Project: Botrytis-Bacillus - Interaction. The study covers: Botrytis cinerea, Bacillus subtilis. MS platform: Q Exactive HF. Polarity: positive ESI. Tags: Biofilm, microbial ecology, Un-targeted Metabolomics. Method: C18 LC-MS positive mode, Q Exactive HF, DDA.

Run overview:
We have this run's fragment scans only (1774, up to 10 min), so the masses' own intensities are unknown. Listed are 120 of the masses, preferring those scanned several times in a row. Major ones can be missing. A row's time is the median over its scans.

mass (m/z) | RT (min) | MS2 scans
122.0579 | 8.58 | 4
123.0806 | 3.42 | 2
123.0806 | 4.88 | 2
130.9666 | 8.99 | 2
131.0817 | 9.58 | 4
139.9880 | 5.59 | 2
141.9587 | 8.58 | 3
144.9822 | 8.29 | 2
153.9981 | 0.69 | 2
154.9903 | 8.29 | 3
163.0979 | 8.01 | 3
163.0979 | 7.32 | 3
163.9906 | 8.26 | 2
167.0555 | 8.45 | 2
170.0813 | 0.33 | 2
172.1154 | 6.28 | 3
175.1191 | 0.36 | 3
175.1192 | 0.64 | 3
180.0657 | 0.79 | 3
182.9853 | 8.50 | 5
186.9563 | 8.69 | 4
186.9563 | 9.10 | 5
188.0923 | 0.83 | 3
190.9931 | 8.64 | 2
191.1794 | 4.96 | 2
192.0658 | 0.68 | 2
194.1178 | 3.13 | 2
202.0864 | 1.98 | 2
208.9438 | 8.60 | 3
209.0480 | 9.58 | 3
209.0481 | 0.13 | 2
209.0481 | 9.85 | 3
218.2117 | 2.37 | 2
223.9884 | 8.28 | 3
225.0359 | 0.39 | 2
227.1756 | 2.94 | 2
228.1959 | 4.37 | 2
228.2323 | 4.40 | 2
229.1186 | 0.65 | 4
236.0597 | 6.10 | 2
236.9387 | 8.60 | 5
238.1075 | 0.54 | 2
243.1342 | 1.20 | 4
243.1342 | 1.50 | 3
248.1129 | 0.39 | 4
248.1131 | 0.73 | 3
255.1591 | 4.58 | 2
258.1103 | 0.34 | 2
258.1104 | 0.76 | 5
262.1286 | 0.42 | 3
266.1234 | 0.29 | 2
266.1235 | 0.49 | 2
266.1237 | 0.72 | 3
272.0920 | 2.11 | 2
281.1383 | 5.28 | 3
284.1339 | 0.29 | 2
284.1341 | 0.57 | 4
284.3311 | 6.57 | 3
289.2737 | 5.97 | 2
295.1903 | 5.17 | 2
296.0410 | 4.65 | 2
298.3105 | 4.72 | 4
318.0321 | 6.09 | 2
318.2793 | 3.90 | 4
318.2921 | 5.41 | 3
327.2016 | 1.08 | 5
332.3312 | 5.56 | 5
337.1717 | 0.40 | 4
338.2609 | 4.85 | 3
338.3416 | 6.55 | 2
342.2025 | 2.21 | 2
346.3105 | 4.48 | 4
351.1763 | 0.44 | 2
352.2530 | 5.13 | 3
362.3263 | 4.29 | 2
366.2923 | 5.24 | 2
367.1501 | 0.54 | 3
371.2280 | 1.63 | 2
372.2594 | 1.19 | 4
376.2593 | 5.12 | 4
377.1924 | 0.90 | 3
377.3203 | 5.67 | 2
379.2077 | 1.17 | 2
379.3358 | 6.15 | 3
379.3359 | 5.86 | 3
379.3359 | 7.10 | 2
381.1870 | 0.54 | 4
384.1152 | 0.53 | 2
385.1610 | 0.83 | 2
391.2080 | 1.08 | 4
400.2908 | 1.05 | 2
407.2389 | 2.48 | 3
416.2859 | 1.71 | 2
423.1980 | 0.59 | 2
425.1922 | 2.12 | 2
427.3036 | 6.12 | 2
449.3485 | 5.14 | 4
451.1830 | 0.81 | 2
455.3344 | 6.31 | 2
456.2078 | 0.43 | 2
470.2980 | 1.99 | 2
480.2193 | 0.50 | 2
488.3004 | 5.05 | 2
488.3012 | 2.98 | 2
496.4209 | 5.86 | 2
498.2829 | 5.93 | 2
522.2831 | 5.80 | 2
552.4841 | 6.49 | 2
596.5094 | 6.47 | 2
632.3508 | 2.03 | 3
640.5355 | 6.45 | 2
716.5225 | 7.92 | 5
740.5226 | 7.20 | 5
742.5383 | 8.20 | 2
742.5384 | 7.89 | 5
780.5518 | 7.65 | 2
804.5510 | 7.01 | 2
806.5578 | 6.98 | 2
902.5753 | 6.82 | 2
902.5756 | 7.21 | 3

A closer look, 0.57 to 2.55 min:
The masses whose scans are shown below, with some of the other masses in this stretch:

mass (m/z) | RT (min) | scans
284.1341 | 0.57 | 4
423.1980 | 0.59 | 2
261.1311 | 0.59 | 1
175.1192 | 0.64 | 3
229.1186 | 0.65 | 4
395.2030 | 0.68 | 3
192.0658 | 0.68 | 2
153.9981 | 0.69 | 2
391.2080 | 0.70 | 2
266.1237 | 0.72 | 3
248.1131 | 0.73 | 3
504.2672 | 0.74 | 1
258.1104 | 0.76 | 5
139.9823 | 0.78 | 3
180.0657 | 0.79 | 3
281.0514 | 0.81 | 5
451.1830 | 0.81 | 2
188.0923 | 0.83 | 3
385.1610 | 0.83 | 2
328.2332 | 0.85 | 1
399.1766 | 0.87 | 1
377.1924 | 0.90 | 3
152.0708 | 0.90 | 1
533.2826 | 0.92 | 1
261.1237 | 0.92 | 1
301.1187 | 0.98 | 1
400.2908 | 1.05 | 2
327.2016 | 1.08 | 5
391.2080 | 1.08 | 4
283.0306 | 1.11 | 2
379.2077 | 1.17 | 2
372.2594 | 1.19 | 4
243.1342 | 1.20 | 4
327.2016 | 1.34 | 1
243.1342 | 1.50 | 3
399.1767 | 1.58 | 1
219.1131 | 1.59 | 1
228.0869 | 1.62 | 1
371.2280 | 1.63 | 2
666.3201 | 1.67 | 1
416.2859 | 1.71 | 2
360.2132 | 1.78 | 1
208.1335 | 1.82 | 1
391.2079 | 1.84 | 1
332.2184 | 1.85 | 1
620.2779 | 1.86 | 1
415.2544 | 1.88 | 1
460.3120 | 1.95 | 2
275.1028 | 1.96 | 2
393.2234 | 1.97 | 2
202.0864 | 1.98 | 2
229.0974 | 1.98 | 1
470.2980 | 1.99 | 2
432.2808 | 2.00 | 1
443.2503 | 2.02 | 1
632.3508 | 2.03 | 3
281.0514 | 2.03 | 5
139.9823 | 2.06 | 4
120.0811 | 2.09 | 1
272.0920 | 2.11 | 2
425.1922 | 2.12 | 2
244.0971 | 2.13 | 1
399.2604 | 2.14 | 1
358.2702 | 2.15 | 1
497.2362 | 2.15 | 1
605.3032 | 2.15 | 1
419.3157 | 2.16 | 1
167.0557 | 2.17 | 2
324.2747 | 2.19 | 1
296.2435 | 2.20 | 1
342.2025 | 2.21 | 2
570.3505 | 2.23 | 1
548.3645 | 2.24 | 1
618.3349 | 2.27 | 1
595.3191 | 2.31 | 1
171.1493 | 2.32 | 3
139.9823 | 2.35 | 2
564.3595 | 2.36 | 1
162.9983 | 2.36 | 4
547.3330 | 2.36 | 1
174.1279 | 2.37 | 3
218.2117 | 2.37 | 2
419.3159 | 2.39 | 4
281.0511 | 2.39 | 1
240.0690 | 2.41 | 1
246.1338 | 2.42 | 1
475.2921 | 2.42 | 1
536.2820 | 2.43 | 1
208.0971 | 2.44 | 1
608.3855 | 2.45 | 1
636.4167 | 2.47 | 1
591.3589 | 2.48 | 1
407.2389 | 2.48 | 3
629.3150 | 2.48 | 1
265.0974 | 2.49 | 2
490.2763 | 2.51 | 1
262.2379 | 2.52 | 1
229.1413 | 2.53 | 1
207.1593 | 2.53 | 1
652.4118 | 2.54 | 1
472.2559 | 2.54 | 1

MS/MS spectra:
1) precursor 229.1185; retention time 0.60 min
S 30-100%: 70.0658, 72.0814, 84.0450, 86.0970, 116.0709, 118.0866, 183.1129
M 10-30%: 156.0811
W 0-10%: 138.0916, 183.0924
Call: Pyroglutamylvaline, C10H16N2O4, [M+H]+, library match (level 2). SMILES CC(C)C(NC(=O)C1CCC(=O)N1)C(=O)O No standard was run, so an isomer is possible.
Annotated peaks: 70.0658 = C4H8N+ pyrrolinium (proline/pyrrolidine immonium); 72.0814 = C4H10N+ valine immonium; 84.0450 = C4H6NO+ from *C1CCC(=O)N1; 86.0970 = C5H12N+; 116.0709 = C5H10NO2+; 118.0866 = C5H12NO2+; 138.0916 = C8H12NO+ loss of C2H5NO3; 183.1129 = C9H15N2O2+ loss of CH2O2

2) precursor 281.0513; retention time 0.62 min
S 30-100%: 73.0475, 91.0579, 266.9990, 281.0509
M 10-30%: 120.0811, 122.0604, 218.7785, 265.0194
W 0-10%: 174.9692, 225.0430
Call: Reads as siloxane background ion. Estimated probability 0.95.

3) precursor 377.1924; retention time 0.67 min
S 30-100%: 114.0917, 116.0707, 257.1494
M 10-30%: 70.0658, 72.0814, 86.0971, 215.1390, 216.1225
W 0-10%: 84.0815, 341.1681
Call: Best ion formula, uncertain: C16H29N2O8+. The call may need more than this one scan. Estimated probability 0.62.
Annotated peaks: 70.0658 = C4H8N+; 72.0814 = C4H10N+; 84.0815 = C5H10N+; 86.0971 = C5H12N+; 114.0917 = C6H12NO+; 116.0707 = C5H10NO2+; 215.1390 = C10H19N2O3+; 257.1494 = C12H21N2O4+

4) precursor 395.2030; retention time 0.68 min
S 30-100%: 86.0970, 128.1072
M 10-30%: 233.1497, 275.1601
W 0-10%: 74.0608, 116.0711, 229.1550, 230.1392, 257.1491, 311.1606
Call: Best ion formula, uncertain: C16H31N2O9+. Estimated probability 0.64.
Annotated peaks: 74.0608 = C3H8NO+; 86.0970 = C5H12N+; 116.0711 = C5H10NO2+; 128.1072 = C7H14NO+; 229.1550 = C11H21N2O3+; 230.1392 = C11H20NO4+; 233.1497 = C10H21N2O4+; 275.1601 = C12H23N2O5+; 311.1606 = C15H23N2O5+

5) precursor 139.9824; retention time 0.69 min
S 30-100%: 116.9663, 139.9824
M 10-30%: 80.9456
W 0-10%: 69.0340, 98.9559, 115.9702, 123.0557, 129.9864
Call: Reads as inorganic or metal-containing ion. Estimated probability 0.80.

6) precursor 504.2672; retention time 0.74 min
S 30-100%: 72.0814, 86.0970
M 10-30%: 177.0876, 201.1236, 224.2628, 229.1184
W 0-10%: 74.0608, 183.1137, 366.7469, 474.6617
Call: Best ion formula, uncertain: C21H38N5O9+. Estimated probability 0.71.
Annotated peaks: 72.0814 = C4H10N+; 74.0608 = C3H8NO+; 86.0970 = C5H12N+; 177.0876 = C6H13N2O4+; 183.1137 = C9H15N2O2+; 201.1236 = C9H17N2O3+; 229.1184 = C10H17N2O4+
Structure candidates for C21H37N5O9 [M+H]+, most likely first: CC(C)CC(NC(=O)C(N)C(C)C)C(=O)NC(CO)C(=O)NC(CCC(=O)O)C(=O)NCC(=O)O: 0.06; CC(C)C(N)C(=O)NC(CCC(=O)O)C(=O)NC(C(=O)NC(C(=O)NCC(=O)O)C(C)O)C(C)C (in silico): 0.04; none of these: 0.90

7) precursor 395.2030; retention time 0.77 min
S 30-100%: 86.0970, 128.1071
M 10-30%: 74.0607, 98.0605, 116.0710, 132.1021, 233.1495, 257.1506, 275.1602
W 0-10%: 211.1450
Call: Best ion formula, uncertain: C16H31N2O9+. Estimated probability 0.64.
Annotated peaks: 74.0607 = C3H8NO+; 86.0970 = C5H12N+; 98.0605 = C5H8NO+; 116.0710 = C5H10NO2+; 128.1071 = C7H14NO+; 132.1021 = C6H14NO2+; 211.1450 = C11H19N2O2+; 233.1495 = C10H21N2O4+; 257.1506 = C12H21N2O4+; 275.1602 = C12H23N2O5+

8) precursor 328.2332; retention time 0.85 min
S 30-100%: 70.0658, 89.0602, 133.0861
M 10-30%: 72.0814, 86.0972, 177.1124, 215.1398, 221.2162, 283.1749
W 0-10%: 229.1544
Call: Best ion formula, uncertain: C14H34NO7+. Estimated probability 0.88. Likely class: Organooxygen compounds. A better scan would help confirm this.
Annotated peaks: 89.0602 = C4H9O2+; 133.0861 = C6H13O3+; 177.1124 = C8H17O4+

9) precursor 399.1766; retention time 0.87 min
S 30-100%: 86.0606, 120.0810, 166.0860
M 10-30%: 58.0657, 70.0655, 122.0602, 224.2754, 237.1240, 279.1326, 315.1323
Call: C18H27N2O8+; most likely C18H26N2O8 as [M+H]+. No structure assigned. Estimated probability 0.83.
Annotated peaks: 58.0657 = C3H8N+; 70.0655 = C4H8N+; 86.0606 = C4H8NO+; 120.0810 = C8H10N+; 122.0602 = C7H8NO+; 166.0860 = C9H12NO2+; 237.1240 = C12H17N2O3+; 315.1323 = C14H21NO7+•
Structure candidates for C18H26N2O8 [M+H]+, most likely first: CC(NC1OC(CO)C(O)C(O)C1O)C(=O)NC(Cc1ccccc1)C(=O)O (in silico): 0.12; none of these: 0.88

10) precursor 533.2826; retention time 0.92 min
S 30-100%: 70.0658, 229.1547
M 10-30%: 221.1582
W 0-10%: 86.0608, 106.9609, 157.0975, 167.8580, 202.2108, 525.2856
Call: Fragments with one fitting formula: 157.0975 C7H13N2O2+, 70.0658 C4H8N+. Often a marker: 70.0658 (proline immonium); isomers are possible.

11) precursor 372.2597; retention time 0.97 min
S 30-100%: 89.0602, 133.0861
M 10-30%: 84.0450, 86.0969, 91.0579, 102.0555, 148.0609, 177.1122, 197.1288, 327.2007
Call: C16H38NO8+; most likely C16H34O8 as [M+NH4]+. No structure assigned. A better scan would help confirm this. Estimated probability 0.90.
Annotated peaks: 89.0602 = C4H9O2+; 133.0861 = C6H13O3+; 177.1122 = C8H17O4+
Structure candidates for C16H34O8 [M+NH4]+, most likely first: CCOCCOCCOCCOCCOCCOCCOCCO: 0.15; CC(C)(C)OOCCOCCOCCOCCOCCOCCO (in silico): 0.07; none of these: 0.78

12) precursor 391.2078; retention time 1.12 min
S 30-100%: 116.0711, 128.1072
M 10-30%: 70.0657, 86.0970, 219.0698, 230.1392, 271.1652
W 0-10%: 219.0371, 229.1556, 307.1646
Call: Best ion formula, uncertain: C17H31N2O8+. Another ion of the same compound would help confirm this. Estimated probability 0.59.
Annotated peaks: 70.0657 = C4H8N+; 86.0970 = C5H12N+; 116.0711 = C5H10NO2+; 128.1072 = C7H14NO+; 229.1556 = C11H21N2O3+; 230.1392 = C11H20NO4+; 271.1652 = C13H23N2O4+

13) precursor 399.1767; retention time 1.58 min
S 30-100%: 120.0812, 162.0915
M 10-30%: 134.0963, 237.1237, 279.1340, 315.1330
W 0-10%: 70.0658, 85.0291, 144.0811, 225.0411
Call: C18H27N2O8+; most likely C18H26N2O8 as [M+H]+. No structure assigned. Estimated probability 0.89.
Annotated peaks: 70.0658 = C4H8N+; 85.0291 = C4H5O2+; 120.0812 = C8H10N+; 134.0963 = C9H12N+; 144.0811 = C10H10N+; 162.0915 = C10H12NO+; 237.1237 = C12H17N2O3+; 279.1340 = C14H19N2O4+; 315.1330 = C14H21NO7+•

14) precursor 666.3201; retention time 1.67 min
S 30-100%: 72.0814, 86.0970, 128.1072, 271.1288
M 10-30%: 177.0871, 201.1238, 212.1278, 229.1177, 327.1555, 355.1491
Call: Fragments with one fitting formula: 128.1072 C7H14NO+, 86.0970 C5H12N+, 72.0814 C4H10N+. Often a marker: 86.0970 (leucine or isoleucine immonium); isomers are possible.

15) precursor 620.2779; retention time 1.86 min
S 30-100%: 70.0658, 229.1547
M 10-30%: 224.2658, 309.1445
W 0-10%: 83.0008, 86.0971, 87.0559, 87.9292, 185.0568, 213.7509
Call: Fragments with one fitting formula: 87.0559 C3H7N2O+, 86.0971 C5H12N+, 70.0658 C4H8N+. Often a marker: 70.0658 (proline immonium); isomers are possible. Tentative formulas, best first: C25H42N5O13+, score 0.12.

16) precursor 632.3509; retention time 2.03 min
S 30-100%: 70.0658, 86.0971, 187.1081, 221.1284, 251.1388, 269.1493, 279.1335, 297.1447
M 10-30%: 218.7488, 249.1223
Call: Fragments with one fitting formula: 86.0971 C5H12N+, 70.0658 C4H8N+. Often a marker: 86.0971 (leucine or isoleucine immonium), 70.0658 (proline immonium); isomers are possible.

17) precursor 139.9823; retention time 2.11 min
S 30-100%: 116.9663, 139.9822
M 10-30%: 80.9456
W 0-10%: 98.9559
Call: Reads as inorganic or metal-containing ion. Estimated probability 0.65.

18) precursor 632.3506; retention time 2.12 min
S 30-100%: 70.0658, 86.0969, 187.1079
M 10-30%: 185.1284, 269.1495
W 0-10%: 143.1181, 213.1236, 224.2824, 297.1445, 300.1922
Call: Best ion formula, uncertain: C28H50N5O11+. Estimated probability 0.56.
Annotated peaks: 70.0658 = C4H8N+; 86.0969 = C5H12N+; 143.1181 = C7H15N2O+; 185.1284 = C9H17N2O2+; 187.1079 = C8H15N2O3+; 213.1236 = C10H17N2O3+; 269.1495 = C13H21N2O4+; 297.1445 = C14H21N2O5+; 300.1922 = C14H26N3O4+
Structure candidates for C28H49N5O11 [M+H]+, most likely first: CC(C)CC(NC(=O)C(NC1(C)OC(CO)C(O)C1O)C(C)C)C(=O)NC(CO)C(=O)N1CCCC1C(=O)NC(C)C(=O)O: 0.19; none of these: 0.81

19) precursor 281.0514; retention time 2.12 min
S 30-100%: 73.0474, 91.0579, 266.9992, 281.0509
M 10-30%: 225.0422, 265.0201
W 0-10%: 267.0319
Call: Reads as siloxane background ion. Estimated probability 0.95.

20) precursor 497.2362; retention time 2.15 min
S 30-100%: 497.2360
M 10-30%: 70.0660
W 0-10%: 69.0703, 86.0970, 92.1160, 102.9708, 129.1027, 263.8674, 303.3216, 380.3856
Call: Fragments with one fitting formula: 129.1027 C6H13N2O+, 86.0970 C5H12N+, 69.0703 C5H9+. Often a marker: 86.0970 (leucine or isoleucine immonium); isomers are possible.

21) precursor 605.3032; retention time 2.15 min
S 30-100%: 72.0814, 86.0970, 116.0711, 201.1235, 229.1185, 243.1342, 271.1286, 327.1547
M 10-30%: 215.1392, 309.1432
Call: Best ion formula, uncertain: C26H45N4O12+. Estimated probability 0.57.
Annotated peaks: 72.0814 = C4H10N+; 86.0970 = C5H12N+; 116.0711 = C5H10NO2+; 201.1235 = C9H17N2O3+; 215.1392 = C10H19N2O3+; 229.1185 = C10H17N2O4+; 243.1342 = C11H19N2O4+

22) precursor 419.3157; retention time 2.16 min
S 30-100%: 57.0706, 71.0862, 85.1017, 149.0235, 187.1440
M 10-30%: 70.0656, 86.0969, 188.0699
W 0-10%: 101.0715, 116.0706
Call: Fragments with one fitting formula: 116.0706 C5H10NO2+, 101.0715 C4H9N2O+, 86.0969 C5H12N+, 85.1017 C6H13+, 71.0862 C5H11+, 70.0656 C4H8N+. Often a marker: 86.0969 (leucine or isoleucine immonium), 70.0656 (proline immonium); isomers are possible.

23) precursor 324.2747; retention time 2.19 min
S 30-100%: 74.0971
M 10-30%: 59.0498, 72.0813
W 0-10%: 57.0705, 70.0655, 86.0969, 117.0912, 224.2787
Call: Best ion formula, uncertain: C16H38NO5+. Estimated probability 0.66.
Annotated peaks: 57.0705 = C4H9+; 59.0498 = C3H7O+; 117.0912 = C6H13O2+

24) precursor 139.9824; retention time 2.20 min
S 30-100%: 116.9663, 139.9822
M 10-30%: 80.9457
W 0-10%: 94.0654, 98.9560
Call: Reads as inorganic or metal-containing ion. Estimated probability 0.80.

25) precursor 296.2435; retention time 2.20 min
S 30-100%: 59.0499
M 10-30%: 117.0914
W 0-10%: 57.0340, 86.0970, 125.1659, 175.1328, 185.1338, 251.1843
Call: C14H34NO5+; most likely C14H30O5 as [M+NH4]+. No structure assigned. Estimated probability 0.71.
Annotated peaks: 57.0340 = C3H5O+; 59.0499 = C3H7O+; 117.0914 = C6H13O2+
Structure candidates for C14H30O5 [M+NH4]+, most likely first: CCOCC(C)OCC(C)OCC(C)OCC(C)O: 0.27; 2-[2-[2-(2-ethoxypropoxy)propoxy]propoxy]propan-1-ol, CCOC(C)COC(C)COC(C)COC(C)CO: 0.08; CCOCCCOCCCOCCCOCCCO (in silico): 0.03; none of these: 0.62

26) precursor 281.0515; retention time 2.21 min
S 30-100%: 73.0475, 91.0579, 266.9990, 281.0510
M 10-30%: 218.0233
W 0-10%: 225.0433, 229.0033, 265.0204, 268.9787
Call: Reads as siloxane background ion. Estimated probability 0.95.

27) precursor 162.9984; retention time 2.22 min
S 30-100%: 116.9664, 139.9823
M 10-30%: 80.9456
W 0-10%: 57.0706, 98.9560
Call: Reads as inorganic or metal-containing ion. Estimated probability 0.80.

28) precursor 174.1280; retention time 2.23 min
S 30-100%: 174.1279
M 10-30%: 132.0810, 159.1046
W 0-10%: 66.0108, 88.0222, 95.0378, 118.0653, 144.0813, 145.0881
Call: Likely 2,2,4-Trimethyl-1,2-dihydroquinoline, CC1=CC(C)(C)Nc2ccccc21 (C12H15N, [M+H]+). Estimated probability 0.84. Likely class: Quinolines and derivatives.
Annotated peaks: 118.0653 = C8H8N+ loss of C4H8; 132.0810 = C9H10N+ loss of C3H6; 144.0813 = C10H10N+ loss of C2H6; 145.0881 = C10H11N+•; 159.1046 = C11H13N+•; 174.1279 = precursor
Structure candidates for C12H15N [M+H]+, most likely first: 2,2,4-Trimethyl-1,2-dihydroquinoline, CC1=CC(C)(C)Nc2ccccc21: 0.84; none of these: 0.16

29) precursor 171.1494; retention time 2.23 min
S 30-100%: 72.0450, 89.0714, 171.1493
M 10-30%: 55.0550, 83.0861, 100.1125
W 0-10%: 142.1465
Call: C9H19N2O+; most likely C9H18N2O as [M+H]+. No structure assigned. Estimated probability 0.89.
Annotated peaks: 55.0550 = C4H7+; 72.0450 = C3H6NO+ loss of C6H13N; 83.0861 = C6H11+ loss of C3H8N2O; 89.0714 = C3H9N2O+ loss of C6H10; 100.1125 = C6H14N+ loss of C3H5NO; 171.1493 = precursor
Structure candidates for C9H18N2O [M+H]+, most likely first: 3-Cyclohexyl-1,1-dimethylurea, CN(C)C(=O)NC1CCCCC1: 0.28; none of these: 0.72

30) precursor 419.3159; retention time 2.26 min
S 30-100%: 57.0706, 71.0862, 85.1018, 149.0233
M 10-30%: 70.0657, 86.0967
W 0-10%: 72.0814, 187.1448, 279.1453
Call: Fragments with one fitting formula: 149.0233 C8H5O3+, 86.0967 C5H12N+, 85.1018 C6H13+, 72.0814 C4H10N+, 71.0862 C5H11+, 70.0657 C4H8N+. Often a marker: 149.0233 (phthalate); isomers are possible.

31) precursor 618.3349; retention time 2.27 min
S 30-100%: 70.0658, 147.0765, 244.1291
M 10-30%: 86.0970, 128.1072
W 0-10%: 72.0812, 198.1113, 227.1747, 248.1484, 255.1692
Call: Fragments with one fitting formula: 147.0765 C5H11N2O3+, 128.1072 C7H14NO+, 86.0970 C5H12N+, 72.0812 C4H10N+, 70.0658 C4H8N+. Often a marker: 86.0970 (leucine or isoleucine immonium), 70.0658 (proline immonium); isomers are possible.

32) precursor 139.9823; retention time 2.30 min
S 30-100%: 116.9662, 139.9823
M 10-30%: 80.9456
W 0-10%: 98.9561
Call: Reads as inorganic or metal-containing ion. Estimated probability 0.65.

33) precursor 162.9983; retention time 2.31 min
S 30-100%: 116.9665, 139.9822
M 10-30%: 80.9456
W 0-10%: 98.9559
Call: Reads as inorganic or metal-containing ion. Estimated probability 0.80.

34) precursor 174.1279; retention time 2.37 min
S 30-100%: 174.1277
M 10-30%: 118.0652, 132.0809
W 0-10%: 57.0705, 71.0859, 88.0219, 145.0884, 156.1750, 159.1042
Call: [M+H]+ of C12H15N; best candidate, uncertain: 2,2,4-Trimethyl-1,2-dihydroquinoline, CC1=CC(C)(C)Nc2ccccc21. Estimated probability 0.64.
Annotated peaks: 57.0705 = C4H9+; 71.0859 = C5H11+; 118.0652 = C8H8N+ loss of C4H8; 132.0809 = C9H10N+ loss of C3H6; 145.0884 = C10H11N+•; 159.1042 = C11H13N+•; 174.1277 = precursor
Structure candidates for C12H15N [M+H]+, most likely first: 2,2,4-Trimethyl-1,2-dihydroquinoline, CC1=CC(C)(C)Nc2ccccc21: 0.64; none of these: 0.36

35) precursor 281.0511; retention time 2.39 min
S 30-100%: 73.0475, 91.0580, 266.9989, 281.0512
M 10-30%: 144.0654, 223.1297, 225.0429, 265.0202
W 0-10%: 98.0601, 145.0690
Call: Reads as siloxane background ion. Estimated probability 0.95.

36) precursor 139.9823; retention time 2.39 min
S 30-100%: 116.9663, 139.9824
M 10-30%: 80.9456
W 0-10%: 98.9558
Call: Reads as inorganic or metal-containing ion. Estimated probability 0.65.

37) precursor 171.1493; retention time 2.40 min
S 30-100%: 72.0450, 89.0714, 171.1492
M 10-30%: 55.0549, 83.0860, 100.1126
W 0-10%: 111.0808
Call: C9H19N2O+; most likely C9H18N2O as [M+H]+. No structure assigned. Estimated probability 0.89.
Annotated peaks: 55.0549 = C4H7+; 72.0450 = C3H6NO+ loss of C6H13N; 83.0860 = C6H11+ loss of C3H8N2O; 89.0714 = C3H9N2O+ loss of C6H10; 100.1126 = C6H14N+ loss of C3H5NO; 171.1492 = precursor
Structure candidates for C9H18N2O [M+H]+, most likely first: 3-Cyclohexyl-1,1-dimethylurea, CN(C)C(=O)NC1CCCCC1: 0.28; none of these: 0.72

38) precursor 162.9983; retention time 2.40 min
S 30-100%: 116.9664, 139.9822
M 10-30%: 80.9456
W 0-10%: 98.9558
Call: Reads as inorganic or metal-containing ion. Estimated probability 0.80.

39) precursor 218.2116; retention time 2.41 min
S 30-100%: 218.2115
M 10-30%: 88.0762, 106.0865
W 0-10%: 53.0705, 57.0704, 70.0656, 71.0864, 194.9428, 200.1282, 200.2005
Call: [M+H]+ of C12H27NO2; best candidate, uncertain: 2-[2-hydroxyethyl(octyl)amino]ethanol, CCCCCCCCN(CCO)CCO. Estimated probability 0.56. Likely class: Organonitrogen compounds.
Annotated peaks: 57.0704 = C4H9+; 70.0656 = C4H8N+; 71.0864 = C5H11+; 88.0762 = C4H10NO+; 106.0865 = C4H12NO2+; 218.2115 = precursor
Structure candidates, most likely first: 2-[2-hydroxyethyl(octyl)amino]ethanol, CCCCCCCCN(CCO)CCO as [M+H]+: 0.56; Dodecanoic acid, CCCCCCCCCCCC(=O)O as [M+NH4]+: 0.07; none of these: 0.37

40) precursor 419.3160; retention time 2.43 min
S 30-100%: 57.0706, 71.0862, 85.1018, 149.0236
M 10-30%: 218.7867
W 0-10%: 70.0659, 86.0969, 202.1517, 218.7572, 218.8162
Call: C26H43O4+; most likely C26H42O4 as [M+H]+. No structure assigned. Estimated probability 0.96. Likely class: Benzene and substituted derivatives.
Annotated peaks: 57.0706 = C4H9+; 71.0862 = C5H11+; 85.1018 = C6H13+; 149.0236 = C8H5O3+

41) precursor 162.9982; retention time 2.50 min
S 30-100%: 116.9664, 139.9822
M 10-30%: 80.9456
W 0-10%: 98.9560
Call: Reads as inorganic or metal-containing ion. Estimated probability 0.80.

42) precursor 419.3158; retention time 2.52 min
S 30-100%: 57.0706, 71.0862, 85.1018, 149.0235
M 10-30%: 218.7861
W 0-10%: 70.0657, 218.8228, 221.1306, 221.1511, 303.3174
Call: C26H43O4+; most likely C26H42O4 as [M+H]+. No structure assigned. Estimated probability 0.96. Likely class: Benzene and substituted derivatives.
Annotated peaks: 57.0706 = C4H9+; 71.0862 = C5H11+; 85.1018 = C6H13+; 149.0235 = C8H5O3+

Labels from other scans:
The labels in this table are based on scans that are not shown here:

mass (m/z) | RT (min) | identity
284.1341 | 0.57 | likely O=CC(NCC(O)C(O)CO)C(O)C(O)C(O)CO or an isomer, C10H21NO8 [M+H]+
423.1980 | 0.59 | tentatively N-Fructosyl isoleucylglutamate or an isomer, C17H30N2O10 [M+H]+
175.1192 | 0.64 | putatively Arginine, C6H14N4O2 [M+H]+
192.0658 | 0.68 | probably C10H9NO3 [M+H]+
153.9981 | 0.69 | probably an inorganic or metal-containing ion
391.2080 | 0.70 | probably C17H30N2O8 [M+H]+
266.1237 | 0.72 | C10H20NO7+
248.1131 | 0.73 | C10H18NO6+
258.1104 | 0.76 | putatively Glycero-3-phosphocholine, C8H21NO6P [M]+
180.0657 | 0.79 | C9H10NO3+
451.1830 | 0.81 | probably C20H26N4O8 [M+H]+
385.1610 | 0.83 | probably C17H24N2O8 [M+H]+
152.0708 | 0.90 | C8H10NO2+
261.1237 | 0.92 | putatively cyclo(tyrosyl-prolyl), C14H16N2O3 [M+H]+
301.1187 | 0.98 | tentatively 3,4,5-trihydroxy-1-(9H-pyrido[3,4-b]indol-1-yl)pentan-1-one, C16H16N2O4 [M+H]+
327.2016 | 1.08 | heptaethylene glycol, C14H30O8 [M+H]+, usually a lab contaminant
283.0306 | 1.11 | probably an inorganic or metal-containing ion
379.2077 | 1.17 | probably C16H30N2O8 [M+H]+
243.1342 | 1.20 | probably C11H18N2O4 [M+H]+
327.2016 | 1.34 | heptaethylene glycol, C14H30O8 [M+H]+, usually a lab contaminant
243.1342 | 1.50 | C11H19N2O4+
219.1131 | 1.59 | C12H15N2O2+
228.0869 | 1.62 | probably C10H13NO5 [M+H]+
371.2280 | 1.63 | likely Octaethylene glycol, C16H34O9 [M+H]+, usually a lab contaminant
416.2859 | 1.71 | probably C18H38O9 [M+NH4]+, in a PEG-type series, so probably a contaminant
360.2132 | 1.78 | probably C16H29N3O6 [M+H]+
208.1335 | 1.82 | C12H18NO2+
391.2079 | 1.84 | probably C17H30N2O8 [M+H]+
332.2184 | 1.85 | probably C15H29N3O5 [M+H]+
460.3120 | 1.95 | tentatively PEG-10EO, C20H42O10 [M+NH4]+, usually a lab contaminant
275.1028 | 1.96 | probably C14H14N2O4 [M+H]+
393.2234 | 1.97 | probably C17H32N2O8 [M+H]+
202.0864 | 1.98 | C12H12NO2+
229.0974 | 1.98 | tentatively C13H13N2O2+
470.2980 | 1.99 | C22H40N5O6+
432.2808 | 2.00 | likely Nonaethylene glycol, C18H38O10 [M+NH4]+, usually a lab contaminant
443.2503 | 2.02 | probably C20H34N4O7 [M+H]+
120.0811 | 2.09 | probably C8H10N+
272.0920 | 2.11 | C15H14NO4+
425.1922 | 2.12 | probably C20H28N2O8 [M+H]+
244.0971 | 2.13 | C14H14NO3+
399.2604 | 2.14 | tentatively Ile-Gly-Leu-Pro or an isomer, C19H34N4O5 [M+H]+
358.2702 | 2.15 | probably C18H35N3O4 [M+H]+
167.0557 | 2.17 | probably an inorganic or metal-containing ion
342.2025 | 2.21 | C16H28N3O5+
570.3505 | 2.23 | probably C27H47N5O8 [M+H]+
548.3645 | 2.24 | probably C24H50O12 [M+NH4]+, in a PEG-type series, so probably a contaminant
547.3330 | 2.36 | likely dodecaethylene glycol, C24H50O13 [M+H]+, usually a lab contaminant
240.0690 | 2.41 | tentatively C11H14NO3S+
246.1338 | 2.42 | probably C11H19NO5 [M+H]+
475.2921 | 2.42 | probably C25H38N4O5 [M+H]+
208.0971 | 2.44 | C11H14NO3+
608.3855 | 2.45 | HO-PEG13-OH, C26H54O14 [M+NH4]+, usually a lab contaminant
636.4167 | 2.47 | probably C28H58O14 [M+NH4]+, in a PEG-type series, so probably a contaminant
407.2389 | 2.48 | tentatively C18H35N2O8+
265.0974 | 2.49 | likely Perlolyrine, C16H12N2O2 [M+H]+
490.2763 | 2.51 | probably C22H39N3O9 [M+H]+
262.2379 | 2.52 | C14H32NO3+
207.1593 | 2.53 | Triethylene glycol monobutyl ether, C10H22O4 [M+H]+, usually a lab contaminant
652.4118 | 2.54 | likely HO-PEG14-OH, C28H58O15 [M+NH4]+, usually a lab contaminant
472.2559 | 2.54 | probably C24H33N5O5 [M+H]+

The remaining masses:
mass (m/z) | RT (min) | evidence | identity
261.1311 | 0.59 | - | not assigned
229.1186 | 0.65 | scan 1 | putatively Pyroglutamylvaline, C10H16N2O4 [M+H]+
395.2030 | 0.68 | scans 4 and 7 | tentatively C16H31N2O9+
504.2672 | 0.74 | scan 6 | tentatively C21H38N5O9+
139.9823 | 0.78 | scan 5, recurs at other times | probably an inorganic or metal-containing ion (perhaps background, or a peak's tail)
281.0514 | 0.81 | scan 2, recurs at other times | probably a siloxane background ion (perhaps background, or a peak's tail)
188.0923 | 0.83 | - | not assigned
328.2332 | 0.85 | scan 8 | tentatively C14H34NO7+
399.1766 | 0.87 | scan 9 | probably C18H26N2O8 [M+H]+
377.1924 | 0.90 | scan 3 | tentatively C16H29N2O8+
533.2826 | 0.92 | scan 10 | not assigned
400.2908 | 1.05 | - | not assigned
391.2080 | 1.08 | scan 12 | tentatively C17H31N2O8+
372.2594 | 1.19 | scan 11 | probably C16H34O8 [M+NH4]+
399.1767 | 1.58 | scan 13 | probably C18H26N2O8 [M+H]+
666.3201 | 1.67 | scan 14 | not assigned
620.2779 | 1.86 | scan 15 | not assigned
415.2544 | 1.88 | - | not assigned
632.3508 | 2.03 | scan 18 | tentatively C28H50N5O11+
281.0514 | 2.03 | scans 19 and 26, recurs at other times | probably a siloxane background ion (perhaps background, or a peak's tail)
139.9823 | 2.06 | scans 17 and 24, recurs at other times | probably an inorganic or metal-containing ion (perhaps background, or a peak's tail)
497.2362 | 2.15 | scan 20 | not assigned
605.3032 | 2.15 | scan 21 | tentatively C26H45N4O12+
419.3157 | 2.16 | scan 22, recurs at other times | not assigned (perhaps background, or a peak's tail)
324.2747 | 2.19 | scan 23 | tentatively C16H38NO5+
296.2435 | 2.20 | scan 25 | probably C14H30O5 [M+NH4]+
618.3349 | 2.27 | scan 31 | not assigned
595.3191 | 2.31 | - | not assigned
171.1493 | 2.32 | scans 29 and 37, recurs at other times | probably C9H18N2O [M+H]+ (perhaps background, or a peak's tail)
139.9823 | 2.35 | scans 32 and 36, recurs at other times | probably an inorganic or metal-containing ion (perhaps background, or a peak's tail)
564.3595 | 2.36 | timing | probably [M+NH4]+ of the molecule that gives 547.3330 (likely dodecaethylene glycol), usually a lab contaminant
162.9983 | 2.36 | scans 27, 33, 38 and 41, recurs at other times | probably an inorganic or metal-containing ion (perhaps background, or a peak's tail)
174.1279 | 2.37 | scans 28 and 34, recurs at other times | likely 2,2,4-Trimethyl-1,2-dihydroquinoline, C12H15N [M+H]+, usually a lab contaminant (perhaps background, or a peak's tail)
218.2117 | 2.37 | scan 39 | tentatively 2-[2-hydroxyethyl(octyl)amino]ethanol, C12H27NO2 [M+H]+, usually a lab contaminant
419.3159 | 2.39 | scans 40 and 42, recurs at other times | probably C26H42O4 [M+H]+ (perhaps background, or a peak's tail)
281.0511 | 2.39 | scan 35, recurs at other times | probably a siloxane background ion (perhaps background, or a peak's tail)
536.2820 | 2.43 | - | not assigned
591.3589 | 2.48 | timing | probably [M+H]+ of the molecule that gives 608.3855 (HO-PEG13-OH), usually a lab contaminant
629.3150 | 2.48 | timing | probably [M+K]+ of the molecule that gives 608.3855 (HO-PEG13-OH), usually a lab contaminant
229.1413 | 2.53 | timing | probably [M+Na]+ of the molecule that gives 207.1593 (Triethylene glycol monobutyl ether), usually a lab contaminant

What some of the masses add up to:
- At 2.36 min, 2 masses probably come from one molecule, likely dodecaethylene glycol (C24H50O13), usually a lab contaminant: 547.3330 [M+H]+ and 564.3595 [M+NH4]+.
- At 2.45 min, 3 masses probably come from one molecule, HO-PEG13-OH (C26H54O14), usually a lab contaminant: 608.3855 [M+NH4]+, 591.3589 [M+H]+ and 629.3150 [M+K]+.
- At 2.53 min, 2 masses probably come from one molecule, Triethylene glycol monobutyl ether (C10H22O4), usually a lab contaminant: 207.1593 [M+H]+ and 229.1413 [M+Na]+.